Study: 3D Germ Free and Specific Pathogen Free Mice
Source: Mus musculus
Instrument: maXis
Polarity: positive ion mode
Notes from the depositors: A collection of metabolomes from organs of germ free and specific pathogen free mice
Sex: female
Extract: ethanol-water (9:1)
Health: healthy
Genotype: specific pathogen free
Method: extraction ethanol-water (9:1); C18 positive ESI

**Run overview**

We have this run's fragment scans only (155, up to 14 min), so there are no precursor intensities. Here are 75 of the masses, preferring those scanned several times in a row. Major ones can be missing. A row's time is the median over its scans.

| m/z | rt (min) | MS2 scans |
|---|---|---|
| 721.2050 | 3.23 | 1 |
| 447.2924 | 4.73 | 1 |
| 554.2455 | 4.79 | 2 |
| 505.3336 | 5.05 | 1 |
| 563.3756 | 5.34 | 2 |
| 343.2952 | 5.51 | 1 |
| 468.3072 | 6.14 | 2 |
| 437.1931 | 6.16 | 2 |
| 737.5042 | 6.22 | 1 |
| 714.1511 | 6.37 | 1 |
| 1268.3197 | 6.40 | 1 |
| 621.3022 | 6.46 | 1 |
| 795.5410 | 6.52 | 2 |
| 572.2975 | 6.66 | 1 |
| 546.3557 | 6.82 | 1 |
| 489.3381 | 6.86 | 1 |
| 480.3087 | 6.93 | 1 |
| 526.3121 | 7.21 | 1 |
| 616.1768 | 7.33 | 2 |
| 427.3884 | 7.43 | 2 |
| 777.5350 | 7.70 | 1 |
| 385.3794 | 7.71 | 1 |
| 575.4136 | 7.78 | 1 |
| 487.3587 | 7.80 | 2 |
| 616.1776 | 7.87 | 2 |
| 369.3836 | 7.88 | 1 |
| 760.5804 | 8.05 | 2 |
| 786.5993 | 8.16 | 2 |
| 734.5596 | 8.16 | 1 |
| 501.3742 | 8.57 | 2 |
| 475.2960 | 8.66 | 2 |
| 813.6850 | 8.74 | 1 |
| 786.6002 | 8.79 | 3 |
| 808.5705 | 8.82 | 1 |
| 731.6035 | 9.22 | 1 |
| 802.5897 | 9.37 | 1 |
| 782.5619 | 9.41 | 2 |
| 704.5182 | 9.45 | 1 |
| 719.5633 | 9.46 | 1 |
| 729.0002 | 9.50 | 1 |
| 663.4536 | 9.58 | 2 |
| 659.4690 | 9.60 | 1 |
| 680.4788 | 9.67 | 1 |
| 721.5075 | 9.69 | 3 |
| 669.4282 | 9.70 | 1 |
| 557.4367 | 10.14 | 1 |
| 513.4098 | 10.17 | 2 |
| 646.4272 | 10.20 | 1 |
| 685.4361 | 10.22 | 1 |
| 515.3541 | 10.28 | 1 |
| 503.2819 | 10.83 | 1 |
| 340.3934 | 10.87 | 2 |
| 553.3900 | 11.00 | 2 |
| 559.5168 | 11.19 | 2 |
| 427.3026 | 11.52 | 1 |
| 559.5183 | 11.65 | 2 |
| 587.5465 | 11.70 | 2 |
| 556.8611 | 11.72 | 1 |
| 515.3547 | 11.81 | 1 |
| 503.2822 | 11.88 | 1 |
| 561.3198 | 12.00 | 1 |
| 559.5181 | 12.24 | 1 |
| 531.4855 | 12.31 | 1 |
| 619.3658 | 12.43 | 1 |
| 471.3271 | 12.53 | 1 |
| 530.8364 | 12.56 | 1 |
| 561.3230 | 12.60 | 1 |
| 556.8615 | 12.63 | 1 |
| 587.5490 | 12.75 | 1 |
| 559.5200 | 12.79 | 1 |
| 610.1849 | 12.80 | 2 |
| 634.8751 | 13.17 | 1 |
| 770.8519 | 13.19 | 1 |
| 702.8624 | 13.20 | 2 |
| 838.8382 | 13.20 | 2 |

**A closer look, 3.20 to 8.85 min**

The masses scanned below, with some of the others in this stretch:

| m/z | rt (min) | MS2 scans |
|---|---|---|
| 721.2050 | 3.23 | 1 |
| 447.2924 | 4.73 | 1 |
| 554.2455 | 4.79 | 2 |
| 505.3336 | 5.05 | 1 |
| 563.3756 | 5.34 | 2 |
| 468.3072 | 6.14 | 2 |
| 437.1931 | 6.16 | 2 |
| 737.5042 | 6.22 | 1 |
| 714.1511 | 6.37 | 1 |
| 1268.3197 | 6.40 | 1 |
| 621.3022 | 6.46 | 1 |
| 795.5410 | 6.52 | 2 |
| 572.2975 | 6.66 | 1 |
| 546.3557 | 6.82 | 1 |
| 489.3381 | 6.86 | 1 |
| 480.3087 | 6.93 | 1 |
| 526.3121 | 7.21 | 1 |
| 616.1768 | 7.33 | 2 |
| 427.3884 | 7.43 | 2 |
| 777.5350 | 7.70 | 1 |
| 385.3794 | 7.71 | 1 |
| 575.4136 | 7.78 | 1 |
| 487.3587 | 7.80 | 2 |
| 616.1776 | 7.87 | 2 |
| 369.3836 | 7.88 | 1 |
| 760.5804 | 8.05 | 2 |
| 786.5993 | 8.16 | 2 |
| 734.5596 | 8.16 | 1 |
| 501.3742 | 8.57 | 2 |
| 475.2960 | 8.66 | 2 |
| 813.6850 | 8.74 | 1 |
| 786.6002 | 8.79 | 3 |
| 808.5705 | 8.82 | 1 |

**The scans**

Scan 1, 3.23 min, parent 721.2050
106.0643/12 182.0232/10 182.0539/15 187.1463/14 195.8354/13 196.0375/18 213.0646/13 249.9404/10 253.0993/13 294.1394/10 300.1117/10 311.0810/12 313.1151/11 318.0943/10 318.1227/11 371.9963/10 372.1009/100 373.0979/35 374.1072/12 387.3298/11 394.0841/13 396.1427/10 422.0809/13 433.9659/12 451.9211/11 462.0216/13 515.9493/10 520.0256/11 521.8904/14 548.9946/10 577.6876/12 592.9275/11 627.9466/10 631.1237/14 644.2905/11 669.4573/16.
Best ion formula, uncertain: C32H38N6NaO8S2+. This ion alone may not settle the call. Confidence 0.87.
Annotated peaks:
- 106.0643 C7H8N+
- 249.9404 C4N3O8S+
- 520.0256 C22H15N3NaO7S2+

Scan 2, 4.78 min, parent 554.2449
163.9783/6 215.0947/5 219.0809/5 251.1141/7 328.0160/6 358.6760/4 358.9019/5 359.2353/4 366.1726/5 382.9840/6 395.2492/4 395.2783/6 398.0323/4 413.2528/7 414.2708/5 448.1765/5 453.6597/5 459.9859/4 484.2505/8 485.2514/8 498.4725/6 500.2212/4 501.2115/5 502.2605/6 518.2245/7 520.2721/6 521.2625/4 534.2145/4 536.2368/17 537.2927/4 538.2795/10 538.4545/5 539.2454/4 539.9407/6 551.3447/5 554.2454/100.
Losses from the precursor: H2O to 536.2368, 2 H2O to 518.2245. No confident formula. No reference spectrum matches.

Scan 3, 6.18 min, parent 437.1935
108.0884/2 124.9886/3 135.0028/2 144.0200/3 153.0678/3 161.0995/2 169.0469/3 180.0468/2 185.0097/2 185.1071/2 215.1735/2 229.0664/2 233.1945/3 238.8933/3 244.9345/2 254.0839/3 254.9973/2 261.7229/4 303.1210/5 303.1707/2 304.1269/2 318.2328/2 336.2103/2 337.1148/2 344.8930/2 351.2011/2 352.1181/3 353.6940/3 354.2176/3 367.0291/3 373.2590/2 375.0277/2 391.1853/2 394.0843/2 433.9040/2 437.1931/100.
Best ion formula, uncertain: C24H30NaO6+.

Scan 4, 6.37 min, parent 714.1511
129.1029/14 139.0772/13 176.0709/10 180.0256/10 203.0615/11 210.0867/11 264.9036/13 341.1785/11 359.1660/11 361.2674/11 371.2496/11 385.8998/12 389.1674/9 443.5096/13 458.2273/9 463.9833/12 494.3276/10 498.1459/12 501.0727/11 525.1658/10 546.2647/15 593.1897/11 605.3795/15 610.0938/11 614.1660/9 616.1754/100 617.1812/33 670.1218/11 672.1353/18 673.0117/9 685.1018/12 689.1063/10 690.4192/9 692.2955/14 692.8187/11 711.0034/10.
Losses from the precursor: H3PO4 to 616.1754. Fragments with one fitting formula: 129.1029 C6H13N2O+. No confident formula. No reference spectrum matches.

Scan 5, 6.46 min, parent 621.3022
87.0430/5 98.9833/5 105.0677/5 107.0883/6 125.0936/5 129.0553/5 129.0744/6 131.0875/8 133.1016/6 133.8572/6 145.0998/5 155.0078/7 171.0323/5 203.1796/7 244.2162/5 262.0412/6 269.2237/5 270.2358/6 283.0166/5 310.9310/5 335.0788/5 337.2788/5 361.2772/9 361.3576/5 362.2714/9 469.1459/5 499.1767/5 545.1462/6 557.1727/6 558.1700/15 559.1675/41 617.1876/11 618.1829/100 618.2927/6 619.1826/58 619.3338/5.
Best ion formula, uncertain: C34H46NaO9+. A better scan would help confirm this. Much of the strong signal is not assigned to this ion.

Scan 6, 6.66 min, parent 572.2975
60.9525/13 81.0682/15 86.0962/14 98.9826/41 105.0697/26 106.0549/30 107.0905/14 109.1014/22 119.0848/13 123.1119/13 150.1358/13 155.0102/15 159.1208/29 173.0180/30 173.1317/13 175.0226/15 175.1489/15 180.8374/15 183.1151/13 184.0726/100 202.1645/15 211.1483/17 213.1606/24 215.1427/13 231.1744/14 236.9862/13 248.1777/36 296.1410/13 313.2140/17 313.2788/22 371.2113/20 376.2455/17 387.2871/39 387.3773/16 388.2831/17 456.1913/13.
Best ion formula, uncertain: C28H47NO9P+. Confidence 0.81.
Annotated peaks:
- 86.0962 C5H12N+
- 105.0697 C8H9+
- 109.1014 C8H13+
- 119.0848 C9H11+
- 155.0102 C3H8O5P+
- 173.1317 C13H17+
- 175.0226 C6H7O6+
- 175.1489 C13H19+
- 183.1151 C7H20O3P+
- 184.0726 C5H15NO4P+
- 211.1483 C16H19+
- 215.1427 C15H19O+
- 231.1744 C16H23O+
- 296.1410 C15H23NO3P+
- 313.2140 C14H34O5P+
- 371.2113 C22H29NO4+•
- 387.2871 C25H39O3+
- 388.2831 C24H38NO3+

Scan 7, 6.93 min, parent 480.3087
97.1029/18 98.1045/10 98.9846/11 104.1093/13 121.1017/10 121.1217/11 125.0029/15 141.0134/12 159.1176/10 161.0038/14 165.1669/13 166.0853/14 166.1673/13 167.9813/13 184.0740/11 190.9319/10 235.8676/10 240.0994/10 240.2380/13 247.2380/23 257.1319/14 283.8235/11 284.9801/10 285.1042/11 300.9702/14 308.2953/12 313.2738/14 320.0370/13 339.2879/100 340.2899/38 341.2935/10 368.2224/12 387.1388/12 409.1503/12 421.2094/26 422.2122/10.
Best ion formula, uncertain: C23H47NO7P+.

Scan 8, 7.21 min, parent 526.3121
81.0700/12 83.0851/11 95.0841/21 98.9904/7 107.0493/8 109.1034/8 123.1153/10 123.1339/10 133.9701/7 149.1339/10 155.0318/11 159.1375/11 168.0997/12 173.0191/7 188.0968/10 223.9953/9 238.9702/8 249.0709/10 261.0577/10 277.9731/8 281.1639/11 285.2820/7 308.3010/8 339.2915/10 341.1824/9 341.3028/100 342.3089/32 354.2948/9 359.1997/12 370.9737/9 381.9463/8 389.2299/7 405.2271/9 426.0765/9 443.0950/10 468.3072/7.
Best ion formula, uncertain: C24H49NO9P+. A better scan would help confirm this.

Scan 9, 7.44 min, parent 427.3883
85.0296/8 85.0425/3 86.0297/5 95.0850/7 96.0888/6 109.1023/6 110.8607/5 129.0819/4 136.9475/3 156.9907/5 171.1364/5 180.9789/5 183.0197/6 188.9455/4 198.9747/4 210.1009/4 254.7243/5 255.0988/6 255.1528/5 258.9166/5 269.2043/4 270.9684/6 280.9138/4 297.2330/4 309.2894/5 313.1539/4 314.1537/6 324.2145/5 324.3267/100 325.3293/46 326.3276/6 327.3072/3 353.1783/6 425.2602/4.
Likely formula C25H50N2O3 ([M+H]+, ion C25H51N2O3+). Confidence 0.83. Class: Carboxylic acids and derivatives.
Annotated peaks:
- 95.0850 C7H11+
- 309.2894 C19H37N2O+
- 324.3267 C21H42NO+
Ranked candidates for C25H50N2O3 [M+H]+:
- carboxymethyl-dimethyl-[3-(octadecanoylamino)propyl]azanium, CCCCCCCCCCCCCCCCCC(=O)NCCC[N+](C)(C)CC(=O)[O-], p=38%
- CC(C)CCCCCCCCCCCCCCC(=O)NCCC[N+](C)(C)CC(=O)[O-], p=7%
- none of these, p=55%

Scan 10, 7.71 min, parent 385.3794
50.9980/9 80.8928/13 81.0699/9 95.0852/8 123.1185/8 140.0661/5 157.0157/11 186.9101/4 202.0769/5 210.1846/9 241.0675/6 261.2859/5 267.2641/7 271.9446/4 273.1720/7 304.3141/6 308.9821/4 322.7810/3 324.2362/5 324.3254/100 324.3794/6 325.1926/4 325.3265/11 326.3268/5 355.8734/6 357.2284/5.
Best ion formula, uncertain: C23H49N2O2+. A better scan would help confirm this. Confidence 0.79.
Annotated peaks:
- 81.0699 C6H9+
- 95.0852 C7H11+
- 210.1846 C13H24NO+
- 324.3254 C21H42NO+
Ranked candidates for C23H48N2O2 [M+H]+:
- N,N-dimethyl-3-(octadecanoylamino)propan-1-amine oxide, CCCCCCCCCCCCCCCCCC(=O)NCCC[N+](C)(C)[O-], p=13%
- none of these, p=87%

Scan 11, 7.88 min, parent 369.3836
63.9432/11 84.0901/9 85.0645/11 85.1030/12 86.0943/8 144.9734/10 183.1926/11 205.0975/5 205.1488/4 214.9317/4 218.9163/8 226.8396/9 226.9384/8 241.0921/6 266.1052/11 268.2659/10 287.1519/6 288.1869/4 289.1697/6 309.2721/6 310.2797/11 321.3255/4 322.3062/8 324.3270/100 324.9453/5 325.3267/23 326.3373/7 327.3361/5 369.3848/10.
Best ion formula, uncertain: C23H49N2O+. Confidence 0.85.
Annotated peaks:
- 85.0645 C5H9O+
- 321.3255 C21H41N2+
- 324.3270 C21H42NO+
- 327.3361 C20H43N2O+
- 369.3848 C23H49N2O+ (precursor)
Ranked candidates for C23H48N2O [M+H]+:
- Stearamidopropyl dimethylamine, CCCCCCCCCCCCCCCCCC(=O)NCCCN(C)C, p=46%
- N-[3-(dimethylamino)propyl]-16-methylheptadecanamide, CC(C)CCCCCCCCCCCCCCC(=O)NCCCN(C)C, p=10%
- N-[1-(dimethylamino)propan-2-yl]octadecanamide, CCCCCCCCCCCCCCCCCC(=O)NC(C)CN(C)C, p=5%
- none of these, p=39%

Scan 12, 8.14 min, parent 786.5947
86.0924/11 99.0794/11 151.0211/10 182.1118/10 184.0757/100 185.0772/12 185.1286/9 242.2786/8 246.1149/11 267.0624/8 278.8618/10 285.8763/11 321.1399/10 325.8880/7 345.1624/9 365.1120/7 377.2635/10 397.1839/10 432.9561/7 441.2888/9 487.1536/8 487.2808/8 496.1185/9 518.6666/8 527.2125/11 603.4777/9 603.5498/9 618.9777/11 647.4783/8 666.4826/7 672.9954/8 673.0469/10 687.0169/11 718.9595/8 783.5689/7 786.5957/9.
Best ion formula, uncertain: C44H85NO8P+. A better scan would help confirm this.

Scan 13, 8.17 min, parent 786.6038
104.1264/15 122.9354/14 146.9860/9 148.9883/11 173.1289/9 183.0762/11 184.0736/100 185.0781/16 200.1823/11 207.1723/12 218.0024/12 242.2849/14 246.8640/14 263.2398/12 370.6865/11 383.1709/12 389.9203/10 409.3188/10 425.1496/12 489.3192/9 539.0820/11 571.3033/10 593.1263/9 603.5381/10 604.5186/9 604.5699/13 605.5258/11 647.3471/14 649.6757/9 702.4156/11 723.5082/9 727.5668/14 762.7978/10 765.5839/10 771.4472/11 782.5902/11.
Ion formula C44H85NO8P+; adduct and structure open. A better scan would help confirm this.

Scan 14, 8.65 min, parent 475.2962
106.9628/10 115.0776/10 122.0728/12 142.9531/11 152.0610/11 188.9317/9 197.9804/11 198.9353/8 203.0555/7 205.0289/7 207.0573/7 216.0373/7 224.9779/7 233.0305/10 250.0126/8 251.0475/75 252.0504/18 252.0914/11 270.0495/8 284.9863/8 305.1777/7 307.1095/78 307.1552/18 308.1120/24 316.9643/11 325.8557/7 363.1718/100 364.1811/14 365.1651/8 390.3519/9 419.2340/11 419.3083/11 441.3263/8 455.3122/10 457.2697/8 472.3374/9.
Best ion formula, uncertain: C28H44O4P+. Confidence 0.82. Class: Organic phosphoric acids and derivatives.
Annotated peaks:
- 122.0728 C8H10O+•
- 142.9531 C4O4P+
- 152.0610 C12H8+•
- 251.0475 C12H12O4P+
- 252.0914 C13H17O3P+•
- 307.1095 C16H20O4P+
- 363.1718 C20H28O4P+
- 364.1811 C20H29O4P+•
- 419.2340 C24H36O4P+
Ranked candidates for C28H43O4P [M+H]+:
- CC(C)(C)CC(C)(C)c1ccc(OP(=O)(O)Oc2ccc(C(C)(C)CC(C)(C)C)cc2)cc1, p=19%
- bis(4-tert-butylphenyl) 2-ethylhexyl phosphate, CCCCC(CC)COP(=O)(Oc1ccc(C(C)(C)C)cc1)Oc1ccc(C(C)(C)C)cc1, p=11%
- bis(4-octylphenyl) hydrogen phosphate, CCCCCCCCc1ccc(OP(=O)(O)Oc2ccc(CCCCCCCC)cc2)cc1, p=7%
- bis(2,4-ditert-butylphenyl) hydrogen phosphate, CC(C)(C)c1ccc(OP(=O)(O)Oc2ccc(C(C)(C)C)cc2C(C)(C)C)c(C(C)(C)C)c1, p=7%
- none of these, p=56%

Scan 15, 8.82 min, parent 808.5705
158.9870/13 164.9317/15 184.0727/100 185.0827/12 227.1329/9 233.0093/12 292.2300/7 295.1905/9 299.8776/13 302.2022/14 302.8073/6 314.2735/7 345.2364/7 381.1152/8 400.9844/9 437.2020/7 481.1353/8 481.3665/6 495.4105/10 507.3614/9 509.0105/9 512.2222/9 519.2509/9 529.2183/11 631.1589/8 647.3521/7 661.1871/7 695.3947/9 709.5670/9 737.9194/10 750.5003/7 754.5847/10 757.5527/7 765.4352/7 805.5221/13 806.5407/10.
Likely formula C42H82NO11P ([M+H]+, ion C42H83NO11P+). Confidence 0.75. Class: Glycerophospholipids.
Annotated peaks:
- 184.0727 C5H15NO4P+
- 185.0827 C12H11NO+•
- 295.1905 C17H27O4+
- 481.3665 C25H54O6P+
Ranked candidates:
- CCCCCCCCCCCCCCCC(=O)OCC(COP(=O)([O-])OCC[N+](C)(C)C)OC(=O)CCCCCCCC1OOC(CCCCCCCC)O1 as [M+H]+, p=39%
- CCCCCCCCCCCCCCCC(=O)OCC(COP(=O)(O)OCC[N+](C)(C)C)OC(=O)CCCCCCCC1OOOC1CCCCCCCC as [M]+, p=3%
- none of these, p=58%

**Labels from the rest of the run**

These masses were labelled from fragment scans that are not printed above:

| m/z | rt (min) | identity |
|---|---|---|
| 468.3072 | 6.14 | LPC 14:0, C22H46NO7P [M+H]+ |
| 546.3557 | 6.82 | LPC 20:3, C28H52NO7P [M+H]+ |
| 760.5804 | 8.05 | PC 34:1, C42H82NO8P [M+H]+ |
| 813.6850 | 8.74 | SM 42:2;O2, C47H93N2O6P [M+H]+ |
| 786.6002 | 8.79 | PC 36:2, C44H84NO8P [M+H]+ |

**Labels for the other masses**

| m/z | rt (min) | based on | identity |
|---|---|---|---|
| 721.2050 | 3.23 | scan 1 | tentatively C32H38N6NaO8S2+ |
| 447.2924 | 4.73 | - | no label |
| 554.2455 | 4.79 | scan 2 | no label |
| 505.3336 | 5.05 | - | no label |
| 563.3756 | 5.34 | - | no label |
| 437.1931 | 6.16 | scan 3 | tentatively C24H30NaO6+ |
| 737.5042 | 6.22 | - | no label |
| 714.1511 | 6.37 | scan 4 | no label |
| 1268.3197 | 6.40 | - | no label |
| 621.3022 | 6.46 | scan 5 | tentatively C34H46NaO9+ (the spectrum may be mixed) |
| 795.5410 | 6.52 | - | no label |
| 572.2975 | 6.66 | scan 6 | tentatively C28H47NO9P+ |
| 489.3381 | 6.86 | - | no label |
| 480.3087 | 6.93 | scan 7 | tentatively C23H47NO7P+ |
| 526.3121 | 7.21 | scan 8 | tentatively C24H49NO9P+ |
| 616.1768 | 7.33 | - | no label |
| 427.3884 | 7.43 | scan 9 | probably C25H50N2O3 [M+H]+ |
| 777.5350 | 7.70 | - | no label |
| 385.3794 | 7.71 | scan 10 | tentatively C23H49N2O2+ |
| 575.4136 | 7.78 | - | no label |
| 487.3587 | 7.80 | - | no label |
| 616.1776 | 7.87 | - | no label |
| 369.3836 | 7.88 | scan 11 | tentatively C23H49N2O+ |
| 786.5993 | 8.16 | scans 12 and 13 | tentatively C44H85NO8P+ |
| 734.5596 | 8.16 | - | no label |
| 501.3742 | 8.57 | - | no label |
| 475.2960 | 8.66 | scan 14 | tentatively C28H44O4P+ |
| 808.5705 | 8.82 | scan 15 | probably C42H82NO11P [M+H]+ |